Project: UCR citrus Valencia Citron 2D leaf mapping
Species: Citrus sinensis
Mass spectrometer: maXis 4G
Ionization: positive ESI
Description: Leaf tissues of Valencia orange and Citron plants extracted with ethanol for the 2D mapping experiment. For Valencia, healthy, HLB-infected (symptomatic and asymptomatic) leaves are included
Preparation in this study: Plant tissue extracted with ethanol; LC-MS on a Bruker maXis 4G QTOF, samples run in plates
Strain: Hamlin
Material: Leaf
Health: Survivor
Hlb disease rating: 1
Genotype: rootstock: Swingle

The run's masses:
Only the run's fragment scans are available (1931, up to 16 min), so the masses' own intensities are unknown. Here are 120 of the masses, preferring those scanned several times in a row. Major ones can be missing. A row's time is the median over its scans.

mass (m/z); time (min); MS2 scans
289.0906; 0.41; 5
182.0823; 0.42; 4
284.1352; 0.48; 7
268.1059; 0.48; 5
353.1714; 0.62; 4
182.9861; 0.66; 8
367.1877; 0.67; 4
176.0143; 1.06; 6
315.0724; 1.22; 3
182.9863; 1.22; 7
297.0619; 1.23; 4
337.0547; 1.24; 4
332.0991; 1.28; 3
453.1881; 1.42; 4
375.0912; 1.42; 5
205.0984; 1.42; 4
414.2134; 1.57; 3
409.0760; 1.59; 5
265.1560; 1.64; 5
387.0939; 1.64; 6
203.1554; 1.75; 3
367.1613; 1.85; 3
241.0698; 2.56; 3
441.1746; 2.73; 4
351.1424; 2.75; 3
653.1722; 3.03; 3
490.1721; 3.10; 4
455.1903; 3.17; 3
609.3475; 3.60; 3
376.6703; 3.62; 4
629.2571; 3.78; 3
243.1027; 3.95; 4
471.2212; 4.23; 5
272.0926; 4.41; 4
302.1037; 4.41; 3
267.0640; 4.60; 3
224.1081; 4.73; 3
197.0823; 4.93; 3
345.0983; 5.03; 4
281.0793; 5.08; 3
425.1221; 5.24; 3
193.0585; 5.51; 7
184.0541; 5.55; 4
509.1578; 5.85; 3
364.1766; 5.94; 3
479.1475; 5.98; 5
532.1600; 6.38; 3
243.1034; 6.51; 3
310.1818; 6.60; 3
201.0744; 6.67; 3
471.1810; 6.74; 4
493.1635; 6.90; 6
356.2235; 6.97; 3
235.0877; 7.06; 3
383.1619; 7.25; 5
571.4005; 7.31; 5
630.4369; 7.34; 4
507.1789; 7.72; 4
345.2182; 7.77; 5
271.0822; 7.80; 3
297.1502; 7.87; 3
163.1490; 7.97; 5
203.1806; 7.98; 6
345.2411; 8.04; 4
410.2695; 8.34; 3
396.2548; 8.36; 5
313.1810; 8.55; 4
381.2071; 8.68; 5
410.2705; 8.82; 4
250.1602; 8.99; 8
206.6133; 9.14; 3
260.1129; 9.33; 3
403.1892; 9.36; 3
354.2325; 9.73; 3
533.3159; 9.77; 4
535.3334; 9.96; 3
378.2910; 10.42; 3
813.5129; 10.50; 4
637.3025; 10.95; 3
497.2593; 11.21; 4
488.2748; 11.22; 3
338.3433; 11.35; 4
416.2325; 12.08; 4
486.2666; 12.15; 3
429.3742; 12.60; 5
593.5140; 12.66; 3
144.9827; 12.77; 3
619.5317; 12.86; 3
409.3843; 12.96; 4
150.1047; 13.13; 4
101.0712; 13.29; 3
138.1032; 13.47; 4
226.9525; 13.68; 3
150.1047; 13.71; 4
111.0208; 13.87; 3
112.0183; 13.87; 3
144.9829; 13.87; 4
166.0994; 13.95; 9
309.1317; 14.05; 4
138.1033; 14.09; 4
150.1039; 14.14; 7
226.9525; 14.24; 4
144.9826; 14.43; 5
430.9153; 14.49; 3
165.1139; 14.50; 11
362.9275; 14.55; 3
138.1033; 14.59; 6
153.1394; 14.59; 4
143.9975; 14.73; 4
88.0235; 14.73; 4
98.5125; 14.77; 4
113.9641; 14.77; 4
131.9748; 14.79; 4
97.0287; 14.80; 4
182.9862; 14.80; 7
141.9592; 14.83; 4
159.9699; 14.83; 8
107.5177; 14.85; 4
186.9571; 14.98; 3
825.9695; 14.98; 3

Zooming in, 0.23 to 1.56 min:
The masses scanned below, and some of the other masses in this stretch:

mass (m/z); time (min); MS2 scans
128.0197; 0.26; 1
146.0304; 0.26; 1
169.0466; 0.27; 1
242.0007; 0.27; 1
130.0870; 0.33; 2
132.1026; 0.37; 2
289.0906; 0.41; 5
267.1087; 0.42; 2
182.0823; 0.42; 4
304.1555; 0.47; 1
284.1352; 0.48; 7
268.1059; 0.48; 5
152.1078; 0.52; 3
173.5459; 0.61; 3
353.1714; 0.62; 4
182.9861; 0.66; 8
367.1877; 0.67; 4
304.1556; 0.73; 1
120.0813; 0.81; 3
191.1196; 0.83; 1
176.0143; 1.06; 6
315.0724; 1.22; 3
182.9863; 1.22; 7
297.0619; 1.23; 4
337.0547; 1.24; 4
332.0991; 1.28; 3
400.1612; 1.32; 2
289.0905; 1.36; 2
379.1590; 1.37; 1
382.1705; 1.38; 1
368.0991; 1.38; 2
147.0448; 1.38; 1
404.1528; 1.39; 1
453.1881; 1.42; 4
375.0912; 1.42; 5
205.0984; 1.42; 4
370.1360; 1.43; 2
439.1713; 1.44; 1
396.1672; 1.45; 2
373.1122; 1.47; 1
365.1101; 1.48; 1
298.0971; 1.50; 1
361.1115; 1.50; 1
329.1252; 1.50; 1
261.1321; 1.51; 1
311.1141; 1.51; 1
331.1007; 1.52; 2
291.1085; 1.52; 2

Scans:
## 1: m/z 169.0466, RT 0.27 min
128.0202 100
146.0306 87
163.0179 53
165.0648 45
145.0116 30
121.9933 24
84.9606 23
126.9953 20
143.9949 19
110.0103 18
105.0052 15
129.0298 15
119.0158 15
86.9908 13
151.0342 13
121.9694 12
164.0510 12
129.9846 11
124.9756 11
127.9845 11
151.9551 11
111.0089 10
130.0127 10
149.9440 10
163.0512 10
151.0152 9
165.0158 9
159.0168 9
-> Not annotated.

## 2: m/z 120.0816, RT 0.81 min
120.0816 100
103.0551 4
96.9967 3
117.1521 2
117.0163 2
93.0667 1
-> Best ion formula, uncertain: C8H10N+.

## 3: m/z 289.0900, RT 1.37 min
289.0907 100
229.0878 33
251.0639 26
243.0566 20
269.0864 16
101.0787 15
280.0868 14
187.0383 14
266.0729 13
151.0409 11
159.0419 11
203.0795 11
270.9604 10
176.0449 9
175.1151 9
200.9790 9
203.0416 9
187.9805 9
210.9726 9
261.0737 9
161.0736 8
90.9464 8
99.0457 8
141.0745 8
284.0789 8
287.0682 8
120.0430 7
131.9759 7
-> Neutral losses: HF to 269.0864. Fragments with one fitting formula: 99.0457 C5H7O2+.

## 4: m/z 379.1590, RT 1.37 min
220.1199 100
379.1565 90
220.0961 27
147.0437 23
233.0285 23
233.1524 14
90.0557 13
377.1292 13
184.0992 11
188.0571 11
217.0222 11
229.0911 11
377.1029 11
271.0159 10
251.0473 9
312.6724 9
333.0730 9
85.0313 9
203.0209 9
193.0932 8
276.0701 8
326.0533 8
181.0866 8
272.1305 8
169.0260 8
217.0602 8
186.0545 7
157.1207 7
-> Fragments with one fitting formula: 90.0557 C3H8NO2+.

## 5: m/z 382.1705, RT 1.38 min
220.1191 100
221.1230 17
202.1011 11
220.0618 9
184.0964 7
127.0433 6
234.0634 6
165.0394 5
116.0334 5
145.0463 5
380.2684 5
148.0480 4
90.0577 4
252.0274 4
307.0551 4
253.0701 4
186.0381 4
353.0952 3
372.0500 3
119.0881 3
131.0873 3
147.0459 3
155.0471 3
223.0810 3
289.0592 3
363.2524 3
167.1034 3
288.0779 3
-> [M+H]+ of C15H27NO10; a weak lead is CC(C)(COC1OC(CO)C(O)C(O)C1O)C(O)C(=O)NCCC(=O)O or something close to it. Class: Fatty Acyls. A better scan would help confirm this.
Assigned peaks:
- 116.0334 = C4H6NO3+
- 165.0394 = C5H9O6+
- 184.0964 = C9H14NO3+
- 220.1191 = C9H18NO5+
- 234.0634 = C8H12NO7+
Structure candidates for C15H27NO10 [M+H]+, most likely first:
- 21% CC(C)(COC1OC(CO)C(O)C(O)C1O)C(O)C(=O)NCCC(=O)O
- 79% something else

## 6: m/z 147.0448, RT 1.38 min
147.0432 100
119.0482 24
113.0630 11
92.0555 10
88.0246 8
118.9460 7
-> The ion is C9H7O2+. A better scan would help confirm this.

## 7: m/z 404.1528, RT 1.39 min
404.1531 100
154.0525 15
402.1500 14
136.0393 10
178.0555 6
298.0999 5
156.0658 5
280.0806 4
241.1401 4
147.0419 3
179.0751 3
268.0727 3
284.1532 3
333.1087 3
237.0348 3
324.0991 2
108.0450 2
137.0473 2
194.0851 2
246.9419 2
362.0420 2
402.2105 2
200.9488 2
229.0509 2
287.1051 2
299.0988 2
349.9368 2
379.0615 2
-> Elutes with scan 5, and together they fit one molecule, C15H27NO10, as [M+H]+ there and [M+Na]+ here. From this scan alone: Not annotated.

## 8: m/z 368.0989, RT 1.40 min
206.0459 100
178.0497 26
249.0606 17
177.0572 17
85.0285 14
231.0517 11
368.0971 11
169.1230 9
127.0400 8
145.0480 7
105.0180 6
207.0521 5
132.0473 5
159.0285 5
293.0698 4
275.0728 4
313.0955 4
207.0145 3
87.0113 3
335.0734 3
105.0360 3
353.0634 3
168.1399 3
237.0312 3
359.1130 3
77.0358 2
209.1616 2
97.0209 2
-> Ion C16H18NO9+, likely [M+H]+ of C16H17NO9; structure open. A better scan would help confirm this.
Assigned peaks:
- 85.0285 = C4H5O2+
- 105.0180 = C3H5O4+
- 127.0400 = C6H7O3+
- 159.0285 = C6H7O5+
- 178.0497 = C9H8NO3+
- 206.0459 = C10H8NO4+
- 231.0517 = C9H11O7+
- 249.0606 = C9H13O8+
- 313.0955 = C14H17O8+
- 368.0971 = precursor
Structure candidates for C16H17NO9 [M+H]+, most likely first:
- 15% Xanthurenate-8-O-glucoside, O=C(O)c1cc(O)c2cccc(OC3OC(CO)C(O)C(O)C3O)c2n1
- 85% something else

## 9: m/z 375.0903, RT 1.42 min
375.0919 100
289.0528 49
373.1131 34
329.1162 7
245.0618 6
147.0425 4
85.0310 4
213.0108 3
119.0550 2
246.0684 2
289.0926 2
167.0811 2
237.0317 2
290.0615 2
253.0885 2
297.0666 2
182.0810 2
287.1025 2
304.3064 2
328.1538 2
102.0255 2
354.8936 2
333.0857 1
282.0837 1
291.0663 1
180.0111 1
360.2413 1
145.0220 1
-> Ion C13H20NaO11+, likely [M+Na]+ of C13H20O11; structure open. A better scan would help confirm this.
Assigned peaks:
- 147.0425 = C7H8NaO2+
- 289.0528 = C9H14NaO9+
- 375.0919 = precursor
Structure candidates for C13H20O11 [M+Na]+, most likely first:
- 10% CC(C)(OC1OC(COC(=O)CC(=O)O)C(O)C(O)C1O)C(=O)O (in silico)
- 90% something else

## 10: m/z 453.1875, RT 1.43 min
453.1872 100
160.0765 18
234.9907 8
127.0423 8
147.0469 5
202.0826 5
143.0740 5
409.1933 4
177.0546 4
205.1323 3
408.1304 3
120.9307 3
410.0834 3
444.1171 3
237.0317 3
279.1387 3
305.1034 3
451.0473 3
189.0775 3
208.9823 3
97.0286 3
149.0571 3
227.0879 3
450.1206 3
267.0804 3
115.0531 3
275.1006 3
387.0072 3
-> Ion C21H29N2O9+, likely [M+H]+ of C21H28N2O9; structure open. A better scan would help confirm this.
Assigned peaks:
- 97.0286 = C5H5O2+
- 149.0571 = C4H9N2O4+
- 160.0765 = C10H10NO+
- 177.0546 = C10H9O3+
- 189.0775 = C8H13O5+
- 279.1387 = C19H19O2+
- 305.1034 = C16H17O6+
- 408.1304 = C19H22NO9+
- 453.1872 = precursor

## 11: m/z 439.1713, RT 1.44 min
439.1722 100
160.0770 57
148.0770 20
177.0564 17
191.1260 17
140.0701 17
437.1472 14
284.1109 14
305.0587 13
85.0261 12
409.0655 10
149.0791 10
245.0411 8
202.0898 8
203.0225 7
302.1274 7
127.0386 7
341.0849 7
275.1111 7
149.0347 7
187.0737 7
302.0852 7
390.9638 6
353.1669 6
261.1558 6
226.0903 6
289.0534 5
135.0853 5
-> Ion C20H27N2O9+, likely [M+H]+ of C20H26N2O9; structure open. A better scan would help confirm this.
Assigned peaks:
- 127.0386 = C6H7O3+
- 140.0701 = C7H10NO2+
- 148.0770 = C9H10NO+
- 149.0347 = C7H5N2O2+
- 160.0770 = C10H10NO+
- 177.0564 = C10H9O3+
- 187.0737 = C7H11N2O4+
- 245.0411 = C8H9N2O7+
- 275.1111 = C7H19N2O9+
- 439.1722 = precursor
Structure candidates for C20H26N2O9 [M+H]+, most likely first:
- 16% CNCCc1c[nH]c2ccc(OC3OC(COC(=O)CC(=O)O)C(O)C(O)C3O)cc12 (in silico)
- 84% something else

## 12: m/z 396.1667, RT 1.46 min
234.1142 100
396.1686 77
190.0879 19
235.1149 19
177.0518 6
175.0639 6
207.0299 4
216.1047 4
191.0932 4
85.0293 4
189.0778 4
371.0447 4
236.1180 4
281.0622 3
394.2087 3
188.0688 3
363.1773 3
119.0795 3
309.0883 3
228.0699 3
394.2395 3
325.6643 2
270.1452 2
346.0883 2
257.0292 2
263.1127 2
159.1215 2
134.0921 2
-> Ion C19H26NO8+, likely [M+H]+ of C19H25NO8; structure open.
Assigned peaks:
- 85.0293 = C4H5O2+
- 190.0879 = C11H12NO2+
- 207.0299 = C10H7O5+
- 216.1047 = C13H14NO2+
- 234.1142 = C13H16NO3+
- 396.1686 = precursor
Structure candidates for C19H25NO8 [M+H]+, most likely first:
- 12% CC(O)Cc1cc(=O)c2cc(OC3OC(CO)C(O)C(O)C3O)ccc2n1C (in silico)
- 88% something else

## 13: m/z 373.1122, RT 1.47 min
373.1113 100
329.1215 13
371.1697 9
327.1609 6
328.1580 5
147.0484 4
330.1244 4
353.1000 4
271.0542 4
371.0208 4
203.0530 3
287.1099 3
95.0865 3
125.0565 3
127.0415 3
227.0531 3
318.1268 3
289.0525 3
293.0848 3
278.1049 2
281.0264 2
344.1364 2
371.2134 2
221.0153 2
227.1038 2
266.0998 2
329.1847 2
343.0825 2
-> Best ion formula, uncertain: C14H22NaO10+. A better scan would help confirm this.

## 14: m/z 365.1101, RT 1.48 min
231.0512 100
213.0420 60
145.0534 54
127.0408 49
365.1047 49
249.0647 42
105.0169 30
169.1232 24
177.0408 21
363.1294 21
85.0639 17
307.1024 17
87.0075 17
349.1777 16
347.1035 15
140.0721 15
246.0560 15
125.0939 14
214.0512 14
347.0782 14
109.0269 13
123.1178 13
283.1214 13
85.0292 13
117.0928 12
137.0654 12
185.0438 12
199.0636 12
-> Best ion formula, uncertain: C14H21O11+. A better scan would help confirm this.

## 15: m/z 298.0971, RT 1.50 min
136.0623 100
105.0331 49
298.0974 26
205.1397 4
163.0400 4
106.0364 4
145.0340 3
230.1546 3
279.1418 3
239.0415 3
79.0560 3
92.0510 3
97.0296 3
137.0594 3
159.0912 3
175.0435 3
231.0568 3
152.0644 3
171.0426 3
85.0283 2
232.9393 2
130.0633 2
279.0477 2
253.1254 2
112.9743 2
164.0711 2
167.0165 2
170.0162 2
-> Likely 5'-methylthioadenosine, CSCC1OC(n2cnc3c(N)ncnc32)C(O)C1O (C11H15N5O3S, [M+H]+).
Assigned peaks:
- 105.0331 = C7H5O+
- 136.0623 = C5H6N5+ protonated adenine
- 298.0974 = precursor
Structure candidates for C11H15N5O3S [M+H]+, most likely first:
- 76% 5'-methylthioadenosine, CSCC1OC(n2cnc3c(N)ncnc32)C(O)C1O
- 24% something else

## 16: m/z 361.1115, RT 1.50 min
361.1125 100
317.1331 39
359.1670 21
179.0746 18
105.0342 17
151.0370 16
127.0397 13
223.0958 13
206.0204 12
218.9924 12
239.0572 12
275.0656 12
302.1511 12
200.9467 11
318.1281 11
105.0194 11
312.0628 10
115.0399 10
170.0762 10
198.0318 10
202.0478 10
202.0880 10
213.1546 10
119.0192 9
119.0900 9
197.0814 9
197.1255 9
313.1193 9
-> Best ion formula, uncertain: C15H21O10+. This spectrum alone may not be enough to confirm it.

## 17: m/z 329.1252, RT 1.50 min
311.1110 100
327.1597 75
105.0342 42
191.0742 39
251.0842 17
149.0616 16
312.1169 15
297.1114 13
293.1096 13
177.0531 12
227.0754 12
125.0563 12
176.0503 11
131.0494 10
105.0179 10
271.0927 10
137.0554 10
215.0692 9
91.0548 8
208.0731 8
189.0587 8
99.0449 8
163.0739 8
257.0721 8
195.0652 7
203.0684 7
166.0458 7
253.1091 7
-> Best ion formula, uncertain: C15H21O8+. A better scan would help confirm this.

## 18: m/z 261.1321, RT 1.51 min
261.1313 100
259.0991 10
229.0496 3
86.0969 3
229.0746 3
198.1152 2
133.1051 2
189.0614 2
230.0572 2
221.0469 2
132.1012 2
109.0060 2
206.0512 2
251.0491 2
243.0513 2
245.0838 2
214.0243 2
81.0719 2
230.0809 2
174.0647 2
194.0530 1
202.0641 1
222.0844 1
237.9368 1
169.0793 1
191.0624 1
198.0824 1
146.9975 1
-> Fragments with one fitting formula: 86.0969 C5H12N+. Often a marker: 86.0969 (leucine or isoleucine immonium); isomers are possible.

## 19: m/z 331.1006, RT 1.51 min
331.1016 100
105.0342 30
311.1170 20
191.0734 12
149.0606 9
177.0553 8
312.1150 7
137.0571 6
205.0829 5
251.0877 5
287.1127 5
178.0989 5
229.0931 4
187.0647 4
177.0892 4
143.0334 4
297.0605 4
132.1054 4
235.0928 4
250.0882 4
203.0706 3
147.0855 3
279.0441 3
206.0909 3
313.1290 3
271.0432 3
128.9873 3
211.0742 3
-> Ion C12H20NaO9+, likely [M+Na]+ of C12H20O9; structure open. This ion alone may not settle the call.
Assigned peaks:
- 105.0342 = C7H5O+
- 137.0571 = C6H10NaO2+
- 149.0606 = C9H9O2+
- 177.0553 = C10H9O3+
- 177.0892 = C9H14NaO2+
- 205.0829 = C10H14NaO3+
- 229.0931 = C7H17O8+
- 271.0432 = C9H12NaO8+
- 287.1127 = C11H20NaO7+
- 331.1016 = precursor

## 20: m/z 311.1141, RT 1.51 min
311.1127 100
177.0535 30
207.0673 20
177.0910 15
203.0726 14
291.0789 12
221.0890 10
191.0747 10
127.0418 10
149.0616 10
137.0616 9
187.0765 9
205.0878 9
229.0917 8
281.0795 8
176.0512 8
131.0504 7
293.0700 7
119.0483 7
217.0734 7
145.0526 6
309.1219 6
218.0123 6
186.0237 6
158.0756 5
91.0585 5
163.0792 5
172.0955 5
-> Neutral losses: C6H10O5 to 149.0616, C6H12O6 to 131.0504. Ranked ion formulas (unconfirmed): C16H15N4O3+, score 0.36.

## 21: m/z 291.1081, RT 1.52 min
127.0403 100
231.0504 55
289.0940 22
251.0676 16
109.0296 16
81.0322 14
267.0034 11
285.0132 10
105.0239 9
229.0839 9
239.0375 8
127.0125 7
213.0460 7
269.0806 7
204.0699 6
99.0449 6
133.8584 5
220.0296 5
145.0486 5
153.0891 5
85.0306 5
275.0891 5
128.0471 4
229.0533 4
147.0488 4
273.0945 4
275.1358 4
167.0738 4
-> Best ion formula, uncertain: C12H19O8+.
Assigned peaks:
- 99.0449 = C5H7O2+
- 109.0296 = C6H5O2+
- 127.0403 = C6H7O3+
- 231.0504 = C9H11O7+

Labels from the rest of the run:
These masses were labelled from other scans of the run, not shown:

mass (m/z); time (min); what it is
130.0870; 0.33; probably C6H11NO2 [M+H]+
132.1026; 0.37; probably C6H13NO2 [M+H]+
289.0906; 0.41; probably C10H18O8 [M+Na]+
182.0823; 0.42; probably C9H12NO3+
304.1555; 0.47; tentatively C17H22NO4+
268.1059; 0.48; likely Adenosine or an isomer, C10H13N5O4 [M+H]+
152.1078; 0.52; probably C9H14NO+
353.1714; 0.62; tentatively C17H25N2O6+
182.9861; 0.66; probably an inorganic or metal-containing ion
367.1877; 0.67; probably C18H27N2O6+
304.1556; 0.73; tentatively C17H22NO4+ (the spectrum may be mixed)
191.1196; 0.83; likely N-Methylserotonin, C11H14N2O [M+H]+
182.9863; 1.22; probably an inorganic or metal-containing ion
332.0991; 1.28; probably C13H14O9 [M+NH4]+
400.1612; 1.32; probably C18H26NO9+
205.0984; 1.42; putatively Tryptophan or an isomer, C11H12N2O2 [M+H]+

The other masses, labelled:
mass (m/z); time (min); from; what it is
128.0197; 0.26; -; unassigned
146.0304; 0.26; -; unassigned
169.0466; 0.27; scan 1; unassigned
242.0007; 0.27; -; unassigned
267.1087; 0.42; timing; probably [M+H]+ of the molecule that gives 289.0906 (C10H18O8)
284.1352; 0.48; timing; probably [M+NH4]+ of the molecule that gives 289.0906 (C10H18O8)
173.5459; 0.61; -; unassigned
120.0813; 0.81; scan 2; tentatively C8H10N+
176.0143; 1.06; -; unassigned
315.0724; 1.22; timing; probably [M+H]+ of the molecule that gives 332.0991 (C13H14O9)
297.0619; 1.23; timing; probably [M+H-H2O]+ of the molecule that gives 332.0991 (C13H14O9)
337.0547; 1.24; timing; probably [M+Na]+ of the molecule that gives 332.0991 (C13H14O9)
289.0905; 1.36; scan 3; unassigned
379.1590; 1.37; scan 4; unassigned
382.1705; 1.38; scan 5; tentatively CC(C)(COC1OC(CO)C(O)C(O)C1O)C(O)C(=O)NCCC(=O)O or an isomer, C15H27NO10 [M+H]+
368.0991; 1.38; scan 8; probably C16H17NO9 [M+H]+
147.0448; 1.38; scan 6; probably C9H7O2+
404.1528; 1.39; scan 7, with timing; probably [M+Na]+ of the molecule that gives 382.1705 (C15H27NO10)
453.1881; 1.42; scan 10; probably C21H28N2O9 [M+H]+
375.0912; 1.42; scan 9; probably C13H20O11 [M+Na]+
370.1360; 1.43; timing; probably [M+NH4]+ of the molecule that gives 375.0912 (C13H20O11)
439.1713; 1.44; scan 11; probably C20H26N2O9 [M+H]+
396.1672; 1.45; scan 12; probably C19H25NO8 [M+H]+
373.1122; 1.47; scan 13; tentatively C14H22NaO10+
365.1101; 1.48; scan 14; tentatively C14H21O11+
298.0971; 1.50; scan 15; likely 5'-methylthioadenosine, C11H15N5O3S [M+H]+
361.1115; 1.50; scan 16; tentatively C15H21O10+
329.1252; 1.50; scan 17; tentatively C15H21O8+
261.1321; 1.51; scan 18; unassigned
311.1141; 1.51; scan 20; unassigned
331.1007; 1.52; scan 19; probably C12H20O9 [M+Na]+
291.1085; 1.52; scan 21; tentatively C12H19O8+

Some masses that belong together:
- At 0.41 min, 3 masses probably come from one molecule, C10H18O8: 289.0906 [M+Na]+, 267.1087 [M+H]+ and 284.1352 [M+NH4]+.
- At 1.28 min, 4 masses probably come from one molecule, C13H14O9: 332.0991 [M+NH4]+, 315.0724 [M+H]+, 337.0547 [M+Na]+ and 297.0619 [M+H-H2O]+.
- At 1.38 min, 2 masses probably come from one molecule, tentatively CC(C)(COC1OC(CO)C(O)C(O)C1O)C(O)C(=O)NCCC(=O)O or an isomer (C15H27NO10): 382.1705 [M+H]+ and 404.1528 [M+Na]+.
- At 1.42 min, 2 masses probably come from one molecule, C13H20O11: 375.0912 [M+Na]+ and 370.1360 [M+NH4]+.